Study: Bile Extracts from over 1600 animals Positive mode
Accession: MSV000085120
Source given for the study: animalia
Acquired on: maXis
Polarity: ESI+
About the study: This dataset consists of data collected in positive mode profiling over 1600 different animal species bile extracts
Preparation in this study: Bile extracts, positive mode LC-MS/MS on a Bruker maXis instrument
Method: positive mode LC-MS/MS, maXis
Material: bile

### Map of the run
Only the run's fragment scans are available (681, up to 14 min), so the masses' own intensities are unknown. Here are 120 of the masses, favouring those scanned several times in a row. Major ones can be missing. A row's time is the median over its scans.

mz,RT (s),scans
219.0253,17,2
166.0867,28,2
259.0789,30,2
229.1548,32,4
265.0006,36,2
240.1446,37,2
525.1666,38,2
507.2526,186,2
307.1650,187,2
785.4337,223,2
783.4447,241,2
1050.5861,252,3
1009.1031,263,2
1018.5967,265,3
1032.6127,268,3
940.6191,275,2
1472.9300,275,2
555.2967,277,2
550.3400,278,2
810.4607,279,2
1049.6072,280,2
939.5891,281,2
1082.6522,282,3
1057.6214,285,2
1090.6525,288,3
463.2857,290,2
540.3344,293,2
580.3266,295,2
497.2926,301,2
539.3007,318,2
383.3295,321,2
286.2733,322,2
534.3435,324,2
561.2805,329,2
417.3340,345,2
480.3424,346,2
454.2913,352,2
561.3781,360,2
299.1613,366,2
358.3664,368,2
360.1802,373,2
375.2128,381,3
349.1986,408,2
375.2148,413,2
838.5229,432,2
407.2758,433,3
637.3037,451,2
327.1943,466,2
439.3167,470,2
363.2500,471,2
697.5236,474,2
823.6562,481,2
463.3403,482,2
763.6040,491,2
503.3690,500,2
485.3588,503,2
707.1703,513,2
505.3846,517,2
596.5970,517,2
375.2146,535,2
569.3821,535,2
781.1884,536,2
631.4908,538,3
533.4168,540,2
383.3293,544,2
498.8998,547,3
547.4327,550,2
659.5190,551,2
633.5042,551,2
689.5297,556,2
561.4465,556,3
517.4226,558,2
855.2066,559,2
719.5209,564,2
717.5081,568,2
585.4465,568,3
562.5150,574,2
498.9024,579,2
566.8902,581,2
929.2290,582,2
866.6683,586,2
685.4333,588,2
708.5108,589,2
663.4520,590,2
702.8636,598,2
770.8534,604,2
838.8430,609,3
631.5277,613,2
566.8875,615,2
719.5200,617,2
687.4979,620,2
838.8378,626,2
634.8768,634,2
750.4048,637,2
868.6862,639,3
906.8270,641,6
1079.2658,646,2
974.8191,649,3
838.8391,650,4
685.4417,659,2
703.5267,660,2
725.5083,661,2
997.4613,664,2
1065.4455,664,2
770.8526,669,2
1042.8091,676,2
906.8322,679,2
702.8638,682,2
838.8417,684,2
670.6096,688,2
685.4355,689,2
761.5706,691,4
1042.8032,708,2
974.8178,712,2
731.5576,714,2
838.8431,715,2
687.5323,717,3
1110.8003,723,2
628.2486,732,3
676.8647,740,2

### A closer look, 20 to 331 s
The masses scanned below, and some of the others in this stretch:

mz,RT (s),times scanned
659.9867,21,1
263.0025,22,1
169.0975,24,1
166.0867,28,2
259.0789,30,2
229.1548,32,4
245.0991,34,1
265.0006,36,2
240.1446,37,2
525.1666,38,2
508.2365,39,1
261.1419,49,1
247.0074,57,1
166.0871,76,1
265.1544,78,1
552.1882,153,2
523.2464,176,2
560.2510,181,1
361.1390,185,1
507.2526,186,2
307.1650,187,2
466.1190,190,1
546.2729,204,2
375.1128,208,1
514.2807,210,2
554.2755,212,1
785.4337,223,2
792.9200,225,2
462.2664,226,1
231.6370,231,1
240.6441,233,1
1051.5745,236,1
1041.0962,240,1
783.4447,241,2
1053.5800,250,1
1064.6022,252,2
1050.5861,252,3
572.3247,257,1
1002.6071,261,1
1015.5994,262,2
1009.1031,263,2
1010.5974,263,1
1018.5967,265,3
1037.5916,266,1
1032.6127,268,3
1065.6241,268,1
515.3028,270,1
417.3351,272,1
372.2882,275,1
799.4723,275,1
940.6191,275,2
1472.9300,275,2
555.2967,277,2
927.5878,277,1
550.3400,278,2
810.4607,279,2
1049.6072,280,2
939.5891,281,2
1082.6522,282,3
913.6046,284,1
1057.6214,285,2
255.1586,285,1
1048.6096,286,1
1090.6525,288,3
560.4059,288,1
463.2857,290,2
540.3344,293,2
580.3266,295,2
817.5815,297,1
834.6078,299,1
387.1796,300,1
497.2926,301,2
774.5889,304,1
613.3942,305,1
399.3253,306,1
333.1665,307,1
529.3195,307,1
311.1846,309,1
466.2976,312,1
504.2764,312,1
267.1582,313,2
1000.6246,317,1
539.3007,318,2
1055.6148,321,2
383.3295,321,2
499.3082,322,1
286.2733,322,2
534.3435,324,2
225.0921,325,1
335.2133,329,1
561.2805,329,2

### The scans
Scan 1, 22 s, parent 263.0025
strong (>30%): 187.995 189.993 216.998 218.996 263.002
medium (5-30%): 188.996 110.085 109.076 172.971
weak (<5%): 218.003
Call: Precursor loses CH2O2 to 216.998.

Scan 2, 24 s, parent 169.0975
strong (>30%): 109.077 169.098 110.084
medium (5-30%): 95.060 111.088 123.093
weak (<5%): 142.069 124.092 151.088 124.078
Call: Ion C8H13N2O2+, likely [M+H]+ of C8H12N2O2; structure open. Estimated probability 0.85.
Annotated peaks:
m/z 169.098 precursor
m/z 123.093 C7H11N2+ loss of CH2O2
m/z 109.077 C6H9N2+ loss of C2H4O2
m/z 95.060 C5H7N2+ loss of C3H6O2

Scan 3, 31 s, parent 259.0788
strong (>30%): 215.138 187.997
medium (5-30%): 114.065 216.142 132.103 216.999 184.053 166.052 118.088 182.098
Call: By mass alone: 114.065 C4H8N3O+.

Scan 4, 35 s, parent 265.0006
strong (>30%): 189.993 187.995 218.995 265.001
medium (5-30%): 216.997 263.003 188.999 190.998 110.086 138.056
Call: Precursor loses CH2O2 to 218.995, CH4S to 216.997.

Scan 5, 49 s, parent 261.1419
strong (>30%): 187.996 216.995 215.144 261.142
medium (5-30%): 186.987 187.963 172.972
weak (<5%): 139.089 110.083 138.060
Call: Tentative composition C11H21N2O5+. This spectrum alone may not be enough to confirm it. Some main peaks are unassigned, so the spectrum may be mixed.

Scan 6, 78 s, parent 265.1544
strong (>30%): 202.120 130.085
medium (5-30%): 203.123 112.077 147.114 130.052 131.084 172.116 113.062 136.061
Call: Tentative composition C14H21N2O3+. This scan alone may not settle the call. Some main peaks are unassigned, so the spectrum may be mixed.

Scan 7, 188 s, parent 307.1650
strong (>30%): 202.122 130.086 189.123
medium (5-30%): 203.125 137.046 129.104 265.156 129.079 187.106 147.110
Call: Tentative composition C16H23N2O4+. Estimated probability 0.52.
Annotated peaks:
m/z 265.156 C14H21N2O3+ loss of C2H2O
m/z 202.122 C13H16NO+ loss of C3H7NO3
m/z 189.123 C8H17N2O3+ loss of C8H6O
m/z 130.086 C6H12NO2+ loss of C10H11NO2

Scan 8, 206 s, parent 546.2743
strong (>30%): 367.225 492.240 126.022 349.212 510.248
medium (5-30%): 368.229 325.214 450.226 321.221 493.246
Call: Ion C26H44NO9S+, likely [M+H]+ of C26H43NO9S; structure open. Estimated probability 0.88. Likely class: Steroids and steroid derivatives.
Annotated peaks:
m/z 367.225 C24H31O3+
m/z 321.221 C23H29O+
m/z 126.022 C2H8NO3S+

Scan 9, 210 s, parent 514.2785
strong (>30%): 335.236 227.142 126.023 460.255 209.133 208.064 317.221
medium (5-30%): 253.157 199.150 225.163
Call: Ion formula C26H44NO7S+; adduct and structure open. Estimated probability 1.00. Likely class: Steroids and steroid derivatives.
Annotated peaks:
m/z 460.255 C26H38NO4S+ loss of 3 H2O
m/z 335.236 C24H31O+
m/z 227.142 C16H19O+
m/z 225.163 C17H21+
m/z 209.133 C16H17+
m/z 208.064 C7H14NO4S+
m/z 199.150 C15H19+
m/z 126.023 C2H8NO3S+

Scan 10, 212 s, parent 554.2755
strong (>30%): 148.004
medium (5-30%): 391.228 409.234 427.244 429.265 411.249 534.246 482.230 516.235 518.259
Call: Ion C26H45NNaO8S+, likely [M+Na]+ of C26H45NO8S; structure open. Estimated probability 0.95. Likely class: Steroids and steroid derivatives.
Structure candidates for C26H45NO8S [M+Na]+, most likely first:
CC(CCC(=O)NCCS(=O)(=O)O)C1CCC2C3C(O)C(O)C4CC(O)CCC4(C)C3CC(O)C12C (in silico) 8%
CC(CCC(=O)NCCS(=O)(=O)O)C1CCC2C3C(O)CC4C(O)C(O)CCC4(C)C3CC(O)C12C 6%
CC(CCC(=O)NCCS(=O)(=O)O)C1CCC2(O)C3C(O)CC4CC(O)CC(O)C4(C)C3CCC12C 5%
not listed 81%

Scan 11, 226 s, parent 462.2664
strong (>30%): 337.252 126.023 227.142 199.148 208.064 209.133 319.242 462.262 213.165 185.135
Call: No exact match. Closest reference: Taurodeoxycholic acid, CC(CCC(=O)NCCS(=O)(=O)O)C1CCC2C3CCC4CC(O)CCC4(C)C3CC(O)C12C ([M+H-2H2O]+ 464.2829), shifted by -2.0157 (-H2). That gives C26H40NO4S+. The formula is firmer than the structure.
Annotated peaks:
m/z 337.252 C24H33O+ loss of C2H7NO3S
m/z 319.242 C24H31+
m/z 227.142 C16H19O+
m/z 213.165 C16H21+
m/z 209.133 C16H17+
m/z 208.064 C7H14NO4S+
m/z 199.148 C15H19+
m/z 185.135 C11H21S+
m/z 126.023 C2H8NO3S+

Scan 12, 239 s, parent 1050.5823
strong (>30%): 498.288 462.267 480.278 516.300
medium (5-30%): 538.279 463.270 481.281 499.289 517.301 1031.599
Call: Tentative composition C52H92NO16S2+. Another ion of the same compound would help confirm this. Estimated probability 0.57.

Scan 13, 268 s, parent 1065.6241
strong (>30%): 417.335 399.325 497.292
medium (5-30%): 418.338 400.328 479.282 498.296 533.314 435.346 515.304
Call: Ion formula C54H97O16S2+; adduct and structure open. Estimated probability 1.00. Likely class: Steroids and steroid derivatives.
Structure candidates for C27H48O8S [2M+H]+, most likely first:
5b-Cyprinol sulfate, CC(CCCC(CO)COS(=O)(=O)O)C1CCC2C3C(O)CC4CC(O)CCC4(C)C3CC(O)C12C 24%
CC(CCCC(CO)COS(=O)(=O)O)C1CCC2C3C(O)CC4CC(O)CCC4(C)C3C(O)CC12C 7%
CC(CCCC(C)(O)COS(=O)(=O)O)C1CCC2C3C(O)CC4CC(O)CCC4(C)C3CC(O)C12C 3%
not listed 66%
Annotated peaks:
m/z 435.346 C27H47O4+
m/z 417.335 C27H45O3+
m/z 399.325 C27H43O2+

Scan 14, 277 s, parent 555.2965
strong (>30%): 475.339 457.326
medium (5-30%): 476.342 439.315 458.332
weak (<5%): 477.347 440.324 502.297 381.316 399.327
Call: Ion formula C27H48NaO8S+; adduct and structure open. Estimated probability 1.00. Likely class: Steroids and steroid derivatives.
Annotated peaks:
m/z 475.339 C27H48NaO5+ loss of SO3
m/z 457.326 C27H46NaO4+ loss of H2O4S

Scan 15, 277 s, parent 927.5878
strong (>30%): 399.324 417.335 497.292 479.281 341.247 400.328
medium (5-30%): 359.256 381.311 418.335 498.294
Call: Tentative composition C52H83N2O12+. This scan alone may not settle the call. Estimated probability 0.68.
Annotated peaks:
m/z 497.292 C30H41O6+
m/z 479.281 C30H39O5+
m/z 381.311 C22H41N2O3+

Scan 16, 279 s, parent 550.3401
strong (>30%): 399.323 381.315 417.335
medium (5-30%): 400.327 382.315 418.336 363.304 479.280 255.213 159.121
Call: Ion formula C27H52NO8S+; adduct and structure open.

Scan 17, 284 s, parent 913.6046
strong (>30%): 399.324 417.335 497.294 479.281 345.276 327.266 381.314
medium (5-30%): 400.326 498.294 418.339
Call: Tentative composition C52H85N2O11+. This scan alone may not settle the call. Estimated probability 0.68.
Structure candidates for C52H84N2O11 [M+H]+, most likely first:
CC(CCC(=O)NCC(=O)OC1CCC2(C)C(C1)CC(O)C1C2CC(O)C2(C)C(C(C)CCC(=O)NCC(=O)O)CCC12)C1CCC2C3C(O)CC4CC(O)CCC4(C)C3CC(O)C12C 32%
not listed 68%
Annotated peaks:
m/z 498.294 C22H44NO11+
m/z 345.276 C18H37N2O4+

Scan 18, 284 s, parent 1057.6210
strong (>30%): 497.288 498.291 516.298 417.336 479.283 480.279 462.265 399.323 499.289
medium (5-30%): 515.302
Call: Tentative composition C52H96N2NaO14P2+. Another ion of the same compound would help confirm this. Estimated probability 0.55.

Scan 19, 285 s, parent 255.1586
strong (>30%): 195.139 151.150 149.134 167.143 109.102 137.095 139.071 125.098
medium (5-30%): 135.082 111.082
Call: Ion C14H23O4+, likely [M+H]+ of C14H22O4; structure open. Estimated probability 0.87.
Annotated peaks:
m/z 195.139 C12H19O2+ loss of C2H4O2
m/z 167.143 C11H19O+ loss of C3H4O3
m/z 151.150 C11H19+ loss of C3H4O4
m/z 149.134 C11H17+ loss of C3H6O4
m/z 137.095 C9H13O+ loss of C5H10O3
m/z 135.082 C9H11O+ loss of C5H12O3
m/z 111.082 C7H11O+ loss of C7H12O3
m/z 109.102 C8H13+ loss of C6H10O4

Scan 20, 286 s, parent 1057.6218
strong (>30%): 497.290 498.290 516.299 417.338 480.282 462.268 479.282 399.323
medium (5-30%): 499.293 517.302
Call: Tentative composition C52H96N2NaO14P2+. Another ion of the same compound would help confirm this. Estimated probability 0.57.

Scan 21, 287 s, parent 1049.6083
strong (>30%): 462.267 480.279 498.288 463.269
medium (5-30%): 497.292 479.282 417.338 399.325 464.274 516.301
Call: Tentative composition C52H93N2O15S2+. Another ion of the same compound would help confirm this. Estimated probability 0.56.

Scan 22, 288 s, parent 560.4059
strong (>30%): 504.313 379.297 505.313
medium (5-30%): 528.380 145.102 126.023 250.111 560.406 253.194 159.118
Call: Precursor loses CH4O to 528.380. By mass alone: 159.118 C12H15+, 145.102 C11H13+.

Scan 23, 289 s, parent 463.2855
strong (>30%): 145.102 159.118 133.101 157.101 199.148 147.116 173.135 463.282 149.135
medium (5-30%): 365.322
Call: By mass alone: 159.118 C12H15+, 145.102 C11H13+. Formula candidates: C27H43O4S+, score 0.16.

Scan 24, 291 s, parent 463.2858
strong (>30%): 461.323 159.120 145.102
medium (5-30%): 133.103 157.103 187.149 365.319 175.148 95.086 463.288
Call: Tentative composition C27H43O4S+. Another ion of the same compound would help confirm this. Estimated probability 0.54.
Annotated peaks:
m/z 463.288 precursor
m/z 365.319 C27H41+ loss of H2O4S
m/z 187.149 C14H19+
m/z 175.148 C13H19+
m/z 159.120 C9H19S+
m/z 157.103 C12H13+
m/z 145.102 C11H13+
m/z 95.086 C7H11+

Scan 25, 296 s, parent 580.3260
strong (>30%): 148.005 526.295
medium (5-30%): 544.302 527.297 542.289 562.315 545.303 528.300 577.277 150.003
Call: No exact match. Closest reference: (((3a,7a,14a)-3,7,14-trihydroxy-24-oxocholan-24-yl)amino)ethanesulfonic acid, CC(CCC(=O)NCCS(=O)(=O)O)C1CCC2(O)C3C(O)CC4CC(O)CCC4(C)C3CCC12C ([M+Na]+ 538.2809), shifted by +42.0470 (+C3H6). So [M+Na]+ of C29H51NO7S. The formula is firmer than the structure.
Annotated peaks:
m/z 562.315 C29H49NNaO6S+ loss of H2O
m/z 150.003 C3H4NO6+
m/z 148.005 C2H7NNaO3S+

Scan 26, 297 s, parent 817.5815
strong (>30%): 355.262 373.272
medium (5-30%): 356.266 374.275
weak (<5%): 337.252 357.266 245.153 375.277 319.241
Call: Ion formula C48H81O10+; adduct and structure open. Estimated probability 1.00. Likely class: Steroids and steroid derivatives.
Annotated peaks:
m/z 373.272 C24H37O3+
m/z 355.262 C24H35O2+
m/z 337.252 C24H33O+

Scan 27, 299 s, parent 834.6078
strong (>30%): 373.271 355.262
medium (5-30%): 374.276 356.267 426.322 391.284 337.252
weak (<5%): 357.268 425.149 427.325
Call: Ion formula C48H84NO10+; adduct and structure open. Estimated probability 0.97. Likely class: Steroids and steroid derivatives.
Annotated peaks:
m/z 426.322 C24H44NO5+
m/z 391.284 C24H39O4+
m/z 373.271 C24H37O3+
m/z 355.262 C24H35O2+
m/z 337.252 C24H33O+

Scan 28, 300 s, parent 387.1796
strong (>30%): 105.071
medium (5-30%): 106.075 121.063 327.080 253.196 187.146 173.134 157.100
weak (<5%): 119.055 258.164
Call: [M+H]+ of C22H26O6; best candidate, uncertain: Cc1ccc(C2OC3COC(c4ccc(C)cc4)OC3C(C(O)CO)O2)cc1. Estimated probability 0.54.
Structure candidates for C22H26O6 [M+H]+, most likely first:
Cc1ccc(C2OC3COC(c4ccc(C)cc4)OC3C(C(O)CO)O2)cc1 54%
not listed 46%
Annotated peaks:
m/z 253.196 C19H25+ loss of C3H2O6
m/z 173.134 C13H17+
m/z 157.100 C12H13+
m/z 105.071 C8H9+

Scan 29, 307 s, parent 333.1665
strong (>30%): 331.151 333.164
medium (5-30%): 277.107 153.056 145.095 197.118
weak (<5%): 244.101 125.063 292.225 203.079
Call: Precursor loses C4H8 to 277.107.

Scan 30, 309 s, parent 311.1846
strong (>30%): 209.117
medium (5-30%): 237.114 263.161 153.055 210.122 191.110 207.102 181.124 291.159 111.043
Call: Ion C17H27O5+, likely [M+H]+ of C17H26O5; structure open. Estimated probability 0.85.
Annotated peaks:
m/z 237.114 C13H17O4+ loss of C4H10O
m/z 209.117 C12H17O3+ loss of C5H10O2
m/z 207.102 C12H15O3+ loss of C5H12O2
m/z 181.124 C11H17O2+ loss of C6H10O3
m/z 153.055 C8H9O3+ loss of C9H18O2
m/z 111.043 C6H7O2+

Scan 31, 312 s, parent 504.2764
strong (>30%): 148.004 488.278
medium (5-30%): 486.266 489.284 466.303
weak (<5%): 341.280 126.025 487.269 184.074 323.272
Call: Ion C26H43NNaO5S+, likely [M+Na]+ of C26H43NO5S; structure open. Estimated probability 0.77. Likely class: Steroids and steroid derivatives.
Structure candidates for C26H43NO5S [M+Na]+, most likely first:
CC(CCC(=O)NCCS(=O)(=O)O)C1CCC2C3CCC4CC(=O)CCC4(C)C3CCC12C (in silico) 9%
CC(CCC(=O)NCCS(=O)(=O)O)C1CCC2C3CCC4CCCCC4(C)C3CC(=O)C12C (in silico) 3%
not listed 88%
Annotated peaks:
m/z 486.266 C26H41NNaO4S+ loss of H2O
m/z 341.280 C22H38NaO+ loss of C4H5NO4S

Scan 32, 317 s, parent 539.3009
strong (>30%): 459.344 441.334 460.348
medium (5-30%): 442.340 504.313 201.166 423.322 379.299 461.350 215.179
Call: Ion C27H48NaO7S+, likely [M+Na]+ of C27H48O7S; structure open. Estimated probability 0.82. Likely class: Steroids and steroid derivatives.
Annotated peaks:
m/z 459.344 C27H48NaO4+ loss of SO3
m/z 441.334 C27H46NaO3+ loss of H2O4S
m/z 201.166 C12H25S+

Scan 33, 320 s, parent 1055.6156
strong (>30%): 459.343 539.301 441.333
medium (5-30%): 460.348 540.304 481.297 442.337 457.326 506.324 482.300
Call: Elutes with scan 32, and the two masses fit one molecule, C27H48O7S, as [M+Na]+ there and [2M+Na]+ here. That would make the ion C54H96NaO14S2+.
Annotated peaks:
m/z 459.343 C27H48NaO4+
m/z 457.326 C27H46NaO4+
m/z 441.333 C27H46NaO3+

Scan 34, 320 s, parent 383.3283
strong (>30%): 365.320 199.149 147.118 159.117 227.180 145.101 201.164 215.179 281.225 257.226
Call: Ion formula C27H43O+; adduct and structure open. Estimated probability 1.00. Likely class: Steroids and steroid derivatives.
Annotated peaks:
m/z 365.320 C27H41+ loss of H2O
m/z 281.225 C21H29+ loss of C6H14O
m/z 257.226 C19H29+ loss of C8H14O
m/z 227.180 C17H23+ loss of C10H20O
m/z 215.179 C16H23+ loss of C11H20O
m/z 201.164 C15H21+ loss of C12H22O
m/z 199.149 C15H19+ loss of C12H24O
m/z 159.117 C12H15+
m/z 147.118 C11H15+
m/z 145.101 C11H13+

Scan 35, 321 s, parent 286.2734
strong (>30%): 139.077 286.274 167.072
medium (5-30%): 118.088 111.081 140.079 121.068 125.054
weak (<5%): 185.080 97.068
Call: Ion formula C17H36NO2+; adduct and structure open. This scan alone may not settle the call.

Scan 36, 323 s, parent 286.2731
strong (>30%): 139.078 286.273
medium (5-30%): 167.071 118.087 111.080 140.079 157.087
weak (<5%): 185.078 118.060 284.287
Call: Tentative composition C17H36NO2+. This scan alone may not settle the call. Some main peaks are unassigned, so the spectrum may be mixed.

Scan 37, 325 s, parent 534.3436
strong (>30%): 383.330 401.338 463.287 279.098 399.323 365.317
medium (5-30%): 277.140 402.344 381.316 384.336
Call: Ion formula C27H52NO7S+; adduct and structure open. This scan alone may not settle the call.

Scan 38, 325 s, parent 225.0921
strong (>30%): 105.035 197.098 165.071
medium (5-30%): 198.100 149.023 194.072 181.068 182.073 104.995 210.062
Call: Precursor loses CO to 197.098, C2H4O2 to 165.071. Formula candidates: C15H13O2+, score 0.62. Assuming C15H13O2+: assigned product ions: 197.098 C14H13O+, 165.071 C13H9+, 105.035 C7H5O+.

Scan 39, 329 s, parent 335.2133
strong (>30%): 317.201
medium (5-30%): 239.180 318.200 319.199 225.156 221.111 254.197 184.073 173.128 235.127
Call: Formula candidates: C21H32ClO+, score 0.15.

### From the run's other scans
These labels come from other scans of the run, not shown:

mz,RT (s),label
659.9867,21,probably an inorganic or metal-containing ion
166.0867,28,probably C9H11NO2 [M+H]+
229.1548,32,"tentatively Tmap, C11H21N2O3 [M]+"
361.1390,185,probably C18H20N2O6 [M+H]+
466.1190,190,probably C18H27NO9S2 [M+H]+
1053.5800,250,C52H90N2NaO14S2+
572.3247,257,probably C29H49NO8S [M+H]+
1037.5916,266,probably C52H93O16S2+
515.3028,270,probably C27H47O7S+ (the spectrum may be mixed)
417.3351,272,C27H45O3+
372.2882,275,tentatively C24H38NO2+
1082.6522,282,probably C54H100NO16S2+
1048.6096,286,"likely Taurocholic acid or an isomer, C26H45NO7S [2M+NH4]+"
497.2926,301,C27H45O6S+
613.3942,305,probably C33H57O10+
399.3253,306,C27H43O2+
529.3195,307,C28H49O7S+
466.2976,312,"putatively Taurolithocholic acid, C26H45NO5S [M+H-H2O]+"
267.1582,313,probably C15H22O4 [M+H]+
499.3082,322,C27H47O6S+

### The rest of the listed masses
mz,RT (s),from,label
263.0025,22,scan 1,unlabelled
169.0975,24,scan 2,probably C8H12N2O2 [M+H]+
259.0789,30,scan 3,unlabelled
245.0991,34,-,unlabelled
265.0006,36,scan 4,unlabelled
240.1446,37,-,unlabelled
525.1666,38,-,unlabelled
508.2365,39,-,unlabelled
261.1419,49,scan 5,tentatively C11H21N2O5+ (the spectrum may be mixed)
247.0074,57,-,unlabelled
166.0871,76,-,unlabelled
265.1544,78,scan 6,tentatively C14H21N2O3+ (the spectrum may be mixed)
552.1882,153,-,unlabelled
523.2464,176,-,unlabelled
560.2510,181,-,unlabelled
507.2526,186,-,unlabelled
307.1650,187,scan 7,tentatively C16H23N2O4+
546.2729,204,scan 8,probably C26H43NO9S [M+H]+
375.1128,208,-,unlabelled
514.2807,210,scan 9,C26H44NO7S+
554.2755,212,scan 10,probably C26H45NO8S [M+Na]+
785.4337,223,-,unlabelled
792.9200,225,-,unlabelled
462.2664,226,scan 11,C26H40NO4S+
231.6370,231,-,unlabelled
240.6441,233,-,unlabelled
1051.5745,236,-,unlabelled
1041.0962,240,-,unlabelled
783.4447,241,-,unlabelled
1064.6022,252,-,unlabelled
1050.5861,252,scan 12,tentatively C52H92NO16S2+
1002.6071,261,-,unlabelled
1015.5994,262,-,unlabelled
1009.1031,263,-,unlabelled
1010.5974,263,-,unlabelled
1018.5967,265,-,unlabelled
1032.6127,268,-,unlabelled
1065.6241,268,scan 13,C54H97O16S2+
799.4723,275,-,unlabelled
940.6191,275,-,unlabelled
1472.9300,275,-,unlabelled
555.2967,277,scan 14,C27H48NaO8S+
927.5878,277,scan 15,tentatively C52H83N2O12+
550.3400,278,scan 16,probably C27H52NO8S+
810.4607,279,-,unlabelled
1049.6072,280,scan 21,tentatively C52H93N2O15S2+
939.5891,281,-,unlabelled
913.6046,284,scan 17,tentatively C52H85N2O11+
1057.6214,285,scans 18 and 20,tentatively C52H96N2NaO14P2+
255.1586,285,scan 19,probably C14H22O4 [M+H]+
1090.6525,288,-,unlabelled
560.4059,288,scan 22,unlabelled
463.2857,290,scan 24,tentatively C27H43O4S+
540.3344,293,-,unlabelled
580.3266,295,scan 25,probably C29H51NO7S [M+Na]+
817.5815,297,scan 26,C48H81O10+
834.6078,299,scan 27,C48H84NO10+
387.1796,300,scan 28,"tentatively Cc1ccc(C2OC3COC(c4ccc(C)cc4)OC3C(C(O)CO)O2)cc1, C22H26O6 [M+H]+"
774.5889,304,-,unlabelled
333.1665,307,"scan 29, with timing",probably [M+Na]+ of the molecule that gives 311.1846 (C17H26O5)
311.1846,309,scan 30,probably C17H26O5 [M+H]+
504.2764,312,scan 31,probably C26H43NO5S [M+Na]+
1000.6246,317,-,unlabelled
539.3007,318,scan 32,probably C27H48O7S [M+Na]+
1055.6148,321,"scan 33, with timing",probably [2M+Na]+ of the molecule that gives 539.3007 (C27H48O7S)
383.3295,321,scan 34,C27H43O+
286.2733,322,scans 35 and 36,probably C17H36NO2+
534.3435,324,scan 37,probably C27H52NO7S+
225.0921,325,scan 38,unlabelled
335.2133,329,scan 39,unlabelled
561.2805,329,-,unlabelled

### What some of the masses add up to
- At 309 s, 2 masses probably come from one molecule, C17H26O5: 311.1846 [M+H]+ and 333.1665 [M+Na]+.
- At 318 s, 2 masses probably come from one molecule, C27H48O7S: 539.3007 [M+Na]+ and 1055.6148 [2M+Na]+.